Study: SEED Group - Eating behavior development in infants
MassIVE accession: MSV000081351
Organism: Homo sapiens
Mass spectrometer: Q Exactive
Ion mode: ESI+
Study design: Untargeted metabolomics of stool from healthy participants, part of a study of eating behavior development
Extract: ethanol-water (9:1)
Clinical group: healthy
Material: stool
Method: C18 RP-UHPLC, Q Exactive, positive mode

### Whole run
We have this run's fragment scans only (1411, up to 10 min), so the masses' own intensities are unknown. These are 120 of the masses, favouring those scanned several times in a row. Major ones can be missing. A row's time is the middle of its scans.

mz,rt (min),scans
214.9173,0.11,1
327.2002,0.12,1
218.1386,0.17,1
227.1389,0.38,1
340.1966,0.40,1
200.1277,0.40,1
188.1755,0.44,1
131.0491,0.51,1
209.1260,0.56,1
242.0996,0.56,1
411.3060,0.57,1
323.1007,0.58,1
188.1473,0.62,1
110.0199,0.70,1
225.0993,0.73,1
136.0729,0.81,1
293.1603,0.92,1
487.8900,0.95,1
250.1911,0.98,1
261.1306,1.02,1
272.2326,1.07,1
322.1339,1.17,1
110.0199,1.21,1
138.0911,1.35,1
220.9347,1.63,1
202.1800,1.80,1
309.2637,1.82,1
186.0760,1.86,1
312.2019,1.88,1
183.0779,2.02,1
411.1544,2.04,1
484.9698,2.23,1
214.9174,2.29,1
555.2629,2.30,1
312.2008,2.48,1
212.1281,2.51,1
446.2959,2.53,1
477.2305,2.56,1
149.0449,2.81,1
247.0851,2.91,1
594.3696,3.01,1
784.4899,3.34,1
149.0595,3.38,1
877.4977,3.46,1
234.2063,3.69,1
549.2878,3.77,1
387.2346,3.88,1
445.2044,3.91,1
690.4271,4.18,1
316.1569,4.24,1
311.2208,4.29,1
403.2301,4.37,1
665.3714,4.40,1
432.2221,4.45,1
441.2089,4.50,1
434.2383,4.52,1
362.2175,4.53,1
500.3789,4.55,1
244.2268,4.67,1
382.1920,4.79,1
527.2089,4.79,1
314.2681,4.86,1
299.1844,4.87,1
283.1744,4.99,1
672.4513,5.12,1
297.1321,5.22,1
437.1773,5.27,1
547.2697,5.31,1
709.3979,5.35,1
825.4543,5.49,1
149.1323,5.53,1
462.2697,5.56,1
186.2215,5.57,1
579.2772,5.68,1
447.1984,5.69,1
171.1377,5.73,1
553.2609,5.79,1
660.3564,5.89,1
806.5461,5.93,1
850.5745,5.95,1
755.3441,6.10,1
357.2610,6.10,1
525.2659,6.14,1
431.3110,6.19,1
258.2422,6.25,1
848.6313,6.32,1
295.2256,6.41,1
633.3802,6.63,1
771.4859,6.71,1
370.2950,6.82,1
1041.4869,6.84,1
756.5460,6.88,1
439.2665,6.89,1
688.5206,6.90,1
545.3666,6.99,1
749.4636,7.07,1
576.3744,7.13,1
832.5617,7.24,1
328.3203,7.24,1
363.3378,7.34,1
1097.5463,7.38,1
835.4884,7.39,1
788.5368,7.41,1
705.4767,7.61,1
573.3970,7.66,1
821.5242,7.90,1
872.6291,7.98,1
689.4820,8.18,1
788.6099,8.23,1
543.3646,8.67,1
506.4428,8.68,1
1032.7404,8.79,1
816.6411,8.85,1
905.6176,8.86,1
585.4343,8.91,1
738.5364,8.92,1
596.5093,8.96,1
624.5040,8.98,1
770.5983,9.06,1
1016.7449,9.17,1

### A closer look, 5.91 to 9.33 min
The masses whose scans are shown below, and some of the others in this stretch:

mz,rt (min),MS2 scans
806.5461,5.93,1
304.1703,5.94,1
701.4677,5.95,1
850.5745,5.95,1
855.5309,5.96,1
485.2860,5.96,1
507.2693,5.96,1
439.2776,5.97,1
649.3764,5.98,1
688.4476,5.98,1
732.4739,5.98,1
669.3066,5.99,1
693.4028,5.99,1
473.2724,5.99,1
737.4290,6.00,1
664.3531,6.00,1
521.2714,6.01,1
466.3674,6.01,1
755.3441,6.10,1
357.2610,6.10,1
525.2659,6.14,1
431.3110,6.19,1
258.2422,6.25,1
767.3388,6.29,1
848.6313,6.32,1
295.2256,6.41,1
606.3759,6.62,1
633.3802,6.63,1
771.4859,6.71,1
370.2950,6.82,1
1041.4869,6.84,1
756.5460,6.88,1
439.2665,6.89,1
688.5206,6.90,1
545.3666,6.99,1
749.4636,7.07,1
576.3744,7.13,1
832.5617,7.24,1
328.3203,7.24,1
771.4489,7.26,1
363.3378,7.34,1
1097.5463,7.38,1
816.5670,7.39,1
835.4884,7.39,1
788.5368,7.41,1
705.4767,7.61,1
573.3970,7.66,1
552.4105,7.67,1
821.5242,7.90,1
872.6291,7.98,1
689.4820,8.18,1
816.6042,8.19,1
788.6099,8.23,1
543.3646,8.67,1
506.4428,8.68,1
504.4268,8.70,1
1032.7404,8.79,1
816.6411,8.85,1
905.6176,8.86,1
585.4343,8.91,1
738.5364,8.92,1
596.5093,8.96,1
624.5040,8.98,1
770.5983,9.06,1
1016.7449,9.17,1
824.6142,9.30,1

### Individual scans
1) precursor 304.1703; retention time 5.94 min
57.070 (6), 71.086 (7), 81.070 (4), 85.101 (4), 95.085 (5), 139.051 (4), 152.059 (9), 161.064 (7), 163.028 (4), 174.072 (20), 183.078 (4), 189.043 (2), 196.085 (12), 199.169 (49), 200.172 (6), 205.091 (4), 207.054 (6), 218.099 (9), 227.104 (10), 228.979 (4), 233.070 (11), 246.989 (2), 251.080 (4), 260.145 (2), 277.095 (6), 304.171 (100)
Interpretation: Low-mass fragments fit 95.085 C7H11+, 85.101 C6H13+, 81.070 C6H9+, 71.086 C5H11+, 57.070 C4H9+. No confident formula. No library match.

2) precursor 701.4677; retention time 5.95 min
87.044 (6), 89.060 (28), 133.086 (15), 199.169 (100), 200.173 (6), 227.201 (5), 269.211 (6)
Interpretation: Fragment formulas: 199.169 C12H23O2+, 89.060 C4H9O2+, 87.044 C4H7O2+. Likely CCCCCCCCCC(=O)OCCOCCOCCOCCOCCOCCOCCOCCOCCOCCOCCOCCO (C34H68O14, [M+H]+).
Possible structures for C34H68O14 [M+H]+ (probability):
CCCCCCCCCC(=O)OCCOCCOCCOCCOCCOCCOCCOCCOCCOCCOCCOCCO: 74%
not listed: 26%

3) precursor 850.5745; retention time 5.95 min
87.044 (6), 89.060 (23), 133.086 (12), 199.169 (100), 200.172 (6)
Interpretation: Assigned product ions: 199.169 C12H23O2+, 89.060 C4H9O2+, 87.044 C4H7O2+. [M+NH4]+ of C40H80O17; best candidate, uncertain: CCCCCCCCCC(=O)OCCOCCOCCOCCOCCOCCOCCOCCOCCOCCOCCOCCOCCOCCOCCO.
Possible structures for C40H80O17 [M+NH4]+ (probability):
CCCCCCCCCC(=O)OCCOCCOCCOCCOCCOCCOCCOCCOCCOCCOCCOCCOCCOCCOCCO: 68%
not listed: 32%

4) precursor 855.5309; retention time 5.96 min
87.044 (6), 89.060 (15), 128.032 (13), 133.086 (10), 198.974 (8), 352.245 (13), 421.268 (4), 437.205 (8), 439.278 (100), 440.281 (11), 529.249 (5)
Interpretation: Comes out with scan 3, and together they fit one molecule, C40H80O17, as [M+NH4]+ there and [M+Na]+ here. That would make the ion C40H80NaO17+.

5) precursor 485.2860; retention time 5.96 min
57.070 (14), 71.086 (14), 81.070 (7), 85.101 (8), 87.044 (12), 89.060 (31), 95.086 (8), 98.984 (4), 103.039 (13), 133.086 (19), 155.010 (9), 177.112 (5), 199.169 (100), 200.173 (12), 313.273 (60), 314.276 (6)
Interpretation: Assigned product ions: 313.273 C19H37O3+, 199.169 C12H23O2+, 89.060 C4H9O2+, 71.086 C5H11+. A weak lead: LPG 16:0, C22H45O9P, [M+H]+.

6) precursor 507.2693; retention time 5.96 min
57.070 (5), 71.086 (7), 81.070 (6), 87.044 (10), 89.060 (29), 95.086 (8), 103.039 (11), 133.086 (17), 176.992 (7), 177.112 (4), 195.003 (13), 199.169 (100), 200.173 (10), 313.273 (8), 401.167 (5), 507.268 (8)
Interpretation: Comes out with scan 5, and together they fit one molecule, C22H45O9P, as [M+H]+ there and [M+Na]+ here. Likely the lipid LPG 16:0 (C22H45O9P, [M+Na]+). A better scan would help confirm this.

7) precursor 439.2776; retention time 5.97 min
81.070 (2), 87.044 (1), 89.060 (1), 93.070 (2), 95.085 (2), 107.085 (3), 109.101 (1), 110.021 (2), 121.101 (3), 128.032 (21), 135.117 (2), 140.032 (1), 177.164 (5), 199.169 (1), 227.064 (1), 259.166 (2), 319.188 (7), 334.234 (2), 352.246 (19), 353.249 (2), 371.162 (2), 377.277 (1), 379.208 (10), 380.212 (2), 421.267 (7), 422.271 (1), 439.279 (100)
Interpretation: Precursor loses H2O to 421.267. Peaks explained: 421.267 C21H38N2NaO5+, 379.208 C19H32NaO6+, 352.246 C18H35NNaO4+, 128.032 C3H7NNaO3+. Tentative composition C21H40N2NaO6+.

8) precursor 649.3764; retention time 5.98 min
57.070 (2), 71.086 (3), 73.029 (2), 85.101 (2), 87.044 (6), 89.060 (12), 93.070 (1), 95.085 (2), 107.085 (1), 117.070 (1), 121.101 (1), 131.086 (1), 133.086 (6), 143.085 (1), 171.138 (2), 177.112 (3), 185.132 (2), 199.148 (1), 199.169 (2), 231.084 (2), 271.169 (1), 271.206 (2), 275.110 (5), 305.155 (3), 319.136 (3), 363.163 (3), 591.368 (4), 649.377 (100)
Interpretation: Fragment formulas: 275.110 C10H20NaO7+, 89.060 C4H9O2+, 87.044 C4H7O2+. [M+Na]+ of C30H58O13; best candidate, uncertain: CCCCCCCCCC(=O)OCCOCCOCCOCCOCCOCCOCCOCCOCCOCC(=O)O.
Possible structures for C30H58O13 [M+Na]+ (probability):
CCCCCCCCCC(=O)OCCOCCOCCOCCOCCOCCOCCOCCOCCOCC(=O)O: 66%
not listed: 34%

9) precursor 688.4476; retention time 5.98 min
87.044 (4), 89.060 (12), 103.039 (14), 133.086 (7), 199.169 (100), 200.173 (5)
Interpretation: Assigned product ions: 199.169 C12H23O2+, 103.039 C4H7O3+, 89.060 C4H9O2+. [M+NH4]+ of C32H62O14; best candidate, uncertain: CCCCCCCCCC(=O)OCCOCCOCCOCCOCCOCCOCCOCCOCCOCCOCC(=O)O.
Possible structures for C32H62O14 [M+NH4]+ (probability):
CCCCCCCCCC(=O)OCCOCCOCCOCCOCCOCCOCCOCCOCCOCCOCC(=O)O: 50%
CCCCCCCCCC(=O)OCCOC(=O)COCCOCCOCCOCCOCCOCCOCCOCCOCCO (in silico): 5%
not listed: 45%

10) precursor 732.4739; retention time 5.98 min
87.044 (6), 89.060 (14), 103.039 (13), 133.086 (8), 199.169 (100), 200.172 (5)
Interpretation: Fragment formulas: 199.169 C12H23O2+, 103.039 C4H7O3+, 89.060 C4H9O2+, 87.044 C4H7O2+. [M+NH4]+ of C34H66O15; best candidate, uncertain: CCCCCCCCCC(=O)OCCOCCOCCOCCOCCOCCOCCOCCOCCOCCOCCOCC(=O)O.
Possible structures for C34H66O15 [M+NH4]+ (probability):
CCCCCCCCCC(=O)OCCOCCOCCOCCOCCOCCOCCOCCOCCOCCOCCOCC(=O)O: 56%
CCCCCCCCCC(=O)OCCOC(=O)COCCOCCOCCOCCOCCOCCOCCOCCOCCOCCO (in silico): 5%
not listed: 39%

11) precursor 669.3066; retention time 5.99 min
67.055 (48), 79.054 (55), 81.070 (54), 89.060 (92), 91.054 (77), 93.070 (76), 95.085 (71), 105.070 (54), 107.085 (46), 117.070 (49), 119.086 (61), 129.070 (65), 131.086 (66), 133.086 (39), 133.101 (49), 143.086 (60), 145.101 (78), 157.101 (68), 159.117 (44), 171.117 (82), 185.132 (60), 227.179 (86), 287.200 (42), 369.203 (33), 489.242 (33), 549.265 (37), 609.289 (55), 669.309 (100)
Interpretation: Precursor loses C6H12O6 to 489.242. Low-mass fragments fit 171.117 C13H15+, 145.101 C11H13+, 93.070 C7H9+, 91.054 C7H7+, 89.060 C4H9O2+. Often a marker: 91.054 (benzyl or tropylium), 89.060 (polyethylene glycol unit); isomers are possible. Candidate ion formulas, none certain: C28H49N2O16+ 0.38; C40H45O9+ 0.15. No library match.

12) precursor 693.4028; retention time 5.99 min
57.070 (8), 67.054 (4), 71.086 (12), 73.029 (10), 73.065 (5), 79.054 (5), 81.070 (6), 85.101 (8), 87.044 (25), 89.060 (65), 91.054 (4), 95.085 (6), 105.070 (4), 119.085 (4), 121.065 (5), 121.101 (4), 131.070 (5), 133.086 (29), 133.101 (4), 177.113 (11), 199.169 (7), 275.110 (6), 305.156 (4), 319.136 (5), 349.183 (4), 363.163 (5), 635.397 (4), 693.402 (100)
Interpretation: Comes out with scan 9, and the two masses fit one molecule, C32H62O14, as [M+NH4]+ there and [M+Na]+ here. That would make the ion C32H62NaO14+.
Possible structures for C32H62O14 [M+Na]+ (probability):
CCCCCCCCCC(=O)OCCOCCOCCOCCOCCOCCOCCOCCOCCOCCOCC(=O)O: 38%
not listed: 62%

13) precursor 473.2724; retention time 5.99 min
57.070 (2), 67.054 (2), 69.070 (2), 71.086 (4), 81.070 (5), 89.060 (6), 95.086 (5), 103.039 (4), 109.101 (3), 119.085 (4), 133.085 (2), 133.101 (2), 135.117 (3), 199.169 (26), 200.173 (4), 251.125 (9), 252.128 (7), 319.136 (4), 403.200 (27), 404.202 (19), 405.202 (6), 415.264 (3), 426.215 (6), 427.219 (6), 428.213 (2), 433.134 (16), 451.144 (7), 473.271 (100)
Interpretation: Tentative composition C22H42NaO9+. A better scan would help confirm this.

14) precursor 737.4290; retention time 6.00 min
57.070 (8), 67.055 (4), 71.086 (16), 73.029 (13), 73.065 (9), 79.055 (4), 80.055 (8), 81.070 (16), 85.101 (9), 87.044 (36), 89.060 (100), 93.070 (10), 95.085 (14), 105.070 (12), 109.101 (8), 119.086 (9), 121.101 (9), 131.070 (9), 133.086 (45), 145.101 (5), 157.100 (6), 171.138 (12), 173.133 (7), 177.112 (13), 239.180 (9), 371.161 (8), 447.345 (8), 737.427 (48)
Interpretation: Comes out with scan 10, and together they fit one molecule, C34H66O15, as [M+NH4]+ there and [M+Na]+ here. [M+Na]+ of C34H66O15; best candidate, uncertain: CCCCCCCCCC(=O)OCCOCCOCCOCCOCCOCCOCCOCCOCCOCCOCCOCC(=O)O. Another ion of the same compound would help confirm this.

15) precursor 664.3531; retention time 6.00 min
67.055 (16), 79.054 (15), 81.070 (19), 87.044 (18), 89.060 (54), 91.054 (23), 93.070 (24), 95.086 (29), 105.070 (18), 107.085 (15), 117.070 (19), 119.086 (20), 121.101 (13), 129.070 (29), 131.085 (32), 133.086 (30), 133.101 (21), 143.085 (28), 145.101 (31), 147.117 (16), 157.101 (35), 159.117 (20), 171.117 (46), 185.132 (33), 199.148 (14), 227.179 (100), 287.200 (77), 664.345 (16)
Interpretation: Candidate ion formulas, none certain: C31H54NO14+ 0.72. The first would be C31H50O14 as [M+NH4]+. Assuming C31H54NO14+: assigned product ions: 287.200 C19H27O2+, 227.179 C17H23+. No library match.

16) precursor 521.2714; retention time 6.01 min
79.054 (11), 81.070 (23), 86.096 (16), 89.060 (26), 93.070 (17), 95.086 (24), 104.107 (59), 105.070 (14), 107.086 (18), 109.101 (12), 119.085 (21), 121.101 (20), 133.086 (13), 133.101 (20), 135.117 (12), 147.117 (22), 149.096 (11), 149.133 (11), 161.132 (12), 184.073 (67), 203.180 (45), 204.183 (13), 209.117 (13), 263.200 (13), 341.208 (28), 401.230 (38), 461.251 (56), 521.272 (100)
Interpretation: Precursor loses C2H4O2 to 461.251, C6H12O6 to 341.208. Low-mass fragments fit 147.117 C11H15+, 104.107 C5H14NO+, 95.086 C7H11+, 89.060 C4H9O2+, 81.070 C6H9+. Often a marker: 104.107 (choline), 89.060 (polyethylene glycol unit); isomers are possible. No confident formula. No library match.

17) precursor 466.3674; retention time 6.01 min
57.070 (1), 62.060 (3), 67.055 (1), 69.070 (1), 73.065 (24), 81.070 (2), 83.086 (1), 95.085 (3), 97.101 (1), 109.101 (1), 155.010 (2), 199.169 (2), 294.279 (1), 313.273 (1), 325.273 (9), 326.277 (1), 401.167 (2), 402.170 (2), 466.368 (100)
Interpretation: Low-mass fragments fit 95.085 C7H11+, 81.070 C6H9+, 73.065 C4H9O+, 69.070 C5H9+, 62.060 C2H8NO+. No confident formula. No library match.

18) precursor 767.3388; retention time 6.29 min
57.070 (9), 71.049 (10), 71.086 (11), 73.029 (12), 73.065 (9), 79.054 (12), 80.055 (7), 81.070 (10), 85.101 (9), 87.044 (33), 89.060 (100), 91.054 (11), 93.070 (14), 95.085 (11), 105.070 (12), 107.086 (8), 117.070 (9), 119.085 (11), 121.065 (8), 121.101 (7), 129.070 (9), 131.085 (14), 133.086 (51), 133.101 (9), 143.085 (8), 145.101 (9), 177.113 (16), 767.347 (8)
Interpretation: Low-mass fragments fit 131.085 C10H11+, 93.070 C7H9+, 89.060 C4H9O2+, 87.044 C4H7O2+, 73.029 C3H5O2+. Often a marker: 89.060 (polyethylene glycol unit); isomers are possible. No confident formula. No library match.

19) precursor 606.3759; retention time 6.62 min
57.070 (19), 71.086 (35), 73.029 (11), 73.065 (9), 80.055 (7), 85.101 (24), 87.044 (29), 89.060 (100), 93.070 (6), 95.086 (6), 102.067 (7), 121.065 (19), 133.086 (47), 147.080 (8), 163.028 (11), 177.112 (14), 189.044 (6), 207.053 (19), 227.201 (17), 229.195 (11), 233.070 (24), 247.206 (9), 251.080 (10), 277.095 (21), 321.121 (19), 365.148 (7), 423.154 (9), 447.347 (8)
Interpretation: Tentative composition C30H57NO9P+. Another ion of the same compound would help confirm this.

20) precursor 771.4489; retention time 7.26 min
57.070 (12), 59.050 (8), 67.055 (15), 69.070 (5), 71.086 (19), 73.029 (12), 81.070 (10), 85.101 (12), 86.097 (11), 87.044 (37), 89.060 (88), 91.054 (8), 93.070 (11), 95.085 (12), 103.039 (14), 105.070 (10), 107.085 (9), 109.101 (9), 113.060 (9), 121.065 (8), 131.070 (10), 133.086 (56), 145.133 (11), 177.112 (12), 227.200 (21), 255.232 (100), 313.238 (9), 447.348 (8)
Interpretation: Low-mass fragments fit 103.039 C4H7O3+, 89.060 C4H9O2+, 87.044 C4H7O2+, 71.086 C5H11+, 67.055 C5H7+. Often a marker: 89.060 (polyethylene glycol unit); isomers are possible. No confident formula. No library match.

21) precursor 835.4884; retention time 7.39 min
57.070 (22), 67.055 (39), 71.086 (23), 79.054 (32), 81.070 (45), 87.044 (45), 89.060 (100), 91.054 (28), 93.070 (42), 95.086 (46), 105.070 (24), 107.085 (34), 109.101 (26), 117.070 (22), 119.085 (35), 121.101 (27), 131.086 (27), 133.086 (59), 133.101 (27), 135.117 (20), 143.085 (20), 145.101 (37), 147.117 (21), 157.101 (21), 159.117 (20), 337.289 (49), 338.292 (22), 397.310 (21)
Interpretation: Low-mass fragments fit 95.086 C7H11+, 93.070 C7H9+, 89.060 C4H9O2+, 87.044 C4H7O2+, 81.070 C6H9+. Often a marker: 89.060 (polyethylene glycol unit); isomers are possible. No confident formula. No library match.

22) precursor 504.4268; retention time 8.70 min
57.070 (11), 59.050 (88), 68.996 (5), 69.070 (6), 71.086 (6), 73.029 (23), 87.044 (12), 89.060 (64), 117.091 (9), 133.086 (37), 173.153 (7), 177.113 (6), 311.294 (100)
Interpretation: Candidate ion formulas, none certain: C28H58NO6+ 0.63. Assuming C28H58NO6+: peaks explained: 311.294 C20H39O2+, 73.029 C3H5O2+, 59.050 C3H7O+. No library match.

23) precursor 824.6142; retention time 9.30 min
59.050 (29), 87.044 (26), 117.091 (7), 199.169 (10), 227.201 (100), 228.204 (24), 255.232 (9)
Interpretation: Low-mass fragments fit 117.091 C6H13O2+, 87.044 C4H7O2+, 59.050 C3H7O+. No confident formula. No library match.

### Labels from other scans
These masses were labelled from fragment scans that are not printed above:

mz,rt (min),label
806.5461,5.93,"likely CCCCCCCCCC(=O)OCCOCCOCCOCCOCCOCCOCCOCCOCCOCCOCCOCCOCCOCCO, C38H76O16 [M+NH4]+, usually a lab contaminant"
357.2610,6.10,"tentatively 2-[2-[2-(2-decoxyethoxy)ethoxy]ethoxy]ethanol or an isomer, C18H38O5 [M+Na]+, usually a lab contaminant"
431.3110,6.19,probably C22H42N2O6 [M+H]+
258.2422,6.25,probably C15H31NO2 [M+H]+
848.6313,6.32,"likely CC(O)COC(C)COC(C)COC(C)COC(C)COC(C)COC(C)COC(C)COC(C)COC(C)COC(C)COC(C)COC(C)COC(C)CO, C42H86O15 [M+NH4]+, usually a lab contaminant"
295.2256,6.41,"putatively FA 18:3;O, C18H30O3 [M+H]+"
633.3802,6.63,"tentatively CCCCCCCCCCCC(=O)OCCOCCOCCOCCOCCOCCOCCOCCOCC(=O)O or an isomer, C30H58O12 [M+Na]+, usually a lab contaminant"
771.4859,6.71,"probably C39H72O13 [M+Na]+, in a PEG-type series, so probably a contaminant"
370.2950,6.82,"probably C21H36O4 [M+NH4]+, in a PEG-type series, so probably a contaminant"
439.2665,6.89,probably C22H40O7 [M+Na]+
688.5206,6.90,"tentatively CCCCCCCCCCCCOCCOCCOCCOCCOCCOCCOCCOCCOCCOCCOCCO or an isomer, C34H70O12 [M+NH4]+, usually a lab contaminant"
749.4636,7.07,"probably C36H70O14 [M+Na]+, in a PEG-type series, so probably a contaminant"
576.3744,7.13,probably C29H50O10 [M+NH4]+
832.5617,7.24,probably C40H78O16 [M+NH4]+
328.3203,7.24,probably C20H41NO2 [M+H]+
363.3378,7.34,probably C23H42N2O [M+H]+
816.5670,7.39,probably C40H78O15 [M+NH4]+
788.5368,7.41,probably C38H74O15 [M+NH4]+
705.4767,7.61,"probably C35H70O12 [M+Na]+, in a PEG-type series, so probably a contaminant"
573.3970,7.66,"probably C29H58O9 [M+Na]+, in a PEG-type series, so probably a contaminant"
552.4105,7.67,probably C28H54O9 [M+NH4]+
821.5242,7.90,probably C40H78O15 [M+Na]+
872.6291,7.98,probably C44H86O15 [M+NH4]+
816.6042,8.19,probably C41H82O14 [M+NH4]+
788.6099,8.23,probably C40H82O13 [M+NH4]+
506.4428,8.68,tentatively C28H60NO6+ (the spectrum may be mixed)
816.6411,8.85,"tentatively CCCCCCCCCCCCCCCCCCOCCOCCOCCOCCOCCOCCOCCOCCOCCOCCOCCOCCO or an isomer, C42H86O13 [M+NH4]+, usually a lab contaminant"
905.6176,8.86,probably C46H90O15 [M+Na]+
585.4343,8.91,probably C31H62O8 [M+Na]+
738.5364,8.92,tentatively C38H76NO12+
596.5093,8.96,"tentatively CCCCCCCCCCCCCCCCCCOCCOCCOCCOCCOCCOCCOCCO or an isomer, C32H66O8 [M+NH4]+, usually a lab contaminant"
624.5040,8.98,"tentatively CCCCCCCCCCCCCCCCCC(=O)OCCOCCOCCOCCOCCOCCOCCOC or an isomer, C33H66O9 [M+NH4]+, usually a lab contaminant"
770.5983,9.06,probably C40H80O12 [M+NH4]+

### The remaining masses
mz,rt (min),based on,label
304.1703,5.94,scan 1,no label
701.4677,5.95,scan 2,"likely CCCCCCCCCC(=O)OCCOCCOCCOCCOCCOCCOCCOCCOCCOCCOCCOCCO, C34H68O14 [M+H]+, usually a lab contaminant"
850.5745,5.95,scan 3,"tentatively CCCCCCCCCC(=O)OCCOCCOCCOCCOCCOCCOCCOCCOCCOCCOCCOCCOCCOCCOCCO, C40H80O17 [M+NH4]+, usually a lab contaminant"
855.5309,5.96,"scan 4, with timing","probably [M+Na]+ of the molecule that gives 850.5745 (C40H80O17), usually a lab contaminant"
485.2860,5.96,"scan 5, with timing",probably [M+H]+ of the molecule that gives 507.2693 (likely LPG 16:0)
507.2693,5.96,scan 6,"likely LPG 16:0, C22H45O9P [M+Na]+"
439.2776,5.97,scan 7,tentatively C21H40N2NaO6+
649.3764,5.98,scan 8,"tentatively CCCCCCCCCC(=O)OCCOCCOCCOCCOCCOCCOCCOCCOCCOCC(=O)O, C30H58O13 [M+Na]+, usually a lab contaminant"
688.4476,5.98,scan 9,"tentatively CCCCCCCCCC(=O)OCCOCCOCCOCCOCCOCCOCCOCCOCCOCCOCC(=O)O, C32H62O14 [M+NH4]+, usually a lab contaminant"
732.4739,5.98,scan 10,"tentatively CCCCCCCCCC(=O)OCCOCCOCCOCCOCCOCCOCCOCCOCCOCCOCCOCC(=O)O, C34H66O15 [M+NH4]+, usually a lab contaminant"
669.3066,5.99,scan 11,no label
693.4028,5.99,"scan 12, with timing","probably [M+Na]+ of the molecule that gives 688.4476 (C32H62O14), usually a lab contaminant"
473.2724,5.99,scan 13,tentatively C22H42NaO9+
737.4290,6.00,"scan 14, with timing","probably [M+Na]+ of the molecule that gives 732.4739 (C34H66O15), usually a lab contaminant"
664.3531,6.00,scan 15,no label
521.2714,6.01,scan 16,no label
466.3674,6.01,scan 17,no label
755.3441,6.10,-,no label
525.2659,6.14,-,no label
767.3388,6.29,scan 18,no label
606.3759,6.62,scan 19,tentatively C30H57NO9P+
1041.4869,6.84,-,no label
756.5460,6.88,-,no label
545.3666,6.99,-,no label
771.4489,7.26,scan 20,no label
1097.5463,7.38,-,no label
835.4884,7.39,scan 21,no label
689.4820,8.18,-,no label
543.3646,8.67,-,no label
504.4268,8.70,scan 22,no label
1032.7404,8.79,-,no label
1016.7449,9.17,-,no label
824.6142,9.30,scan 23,no label

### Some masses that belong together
- At 5.95 min, 2 masses probably come from one molecule, tentatively CCCCCCCCCC(=O)OCCOCCOCCOCCOCCOCCOCCOCCOCCOCCOCCOCCOCCOCCOCCO (C40H80O17), usually a lab contaminant: 850.5745 [M+NH4]+ and 855.5309 [M+Na]+.
- At 5.96 min, 2 masses probably come from one molecule, likely LPG 16:0 (C22H45O9P): 507.2693 [M+Na]+ and 485.2860 [M+H]+.
- At 5.98 min, 2 masses probably come from one molecule, tentatively CCCCCCCCCC(=O)OCCOCCOCCOCCOCCOCCOCCOCCOCCOCCOCC(=O)O (C32H62O14), usually a lab contaminant: 688.4476 [M+NH4]+ and 693.4028 [M+Na]+.
- At 5.98 min, 2 masses probably come from one molecule, tentatively CCCCCCCCCC(=O)OCCOCCOCCOCCOCCOCCOCCOCCOCCOCCOCCOCC(=O)O (C34H66O15), usually a lab contaminant: 732.4739 [M+NH4]+ and 737.4290 [M+Na]+.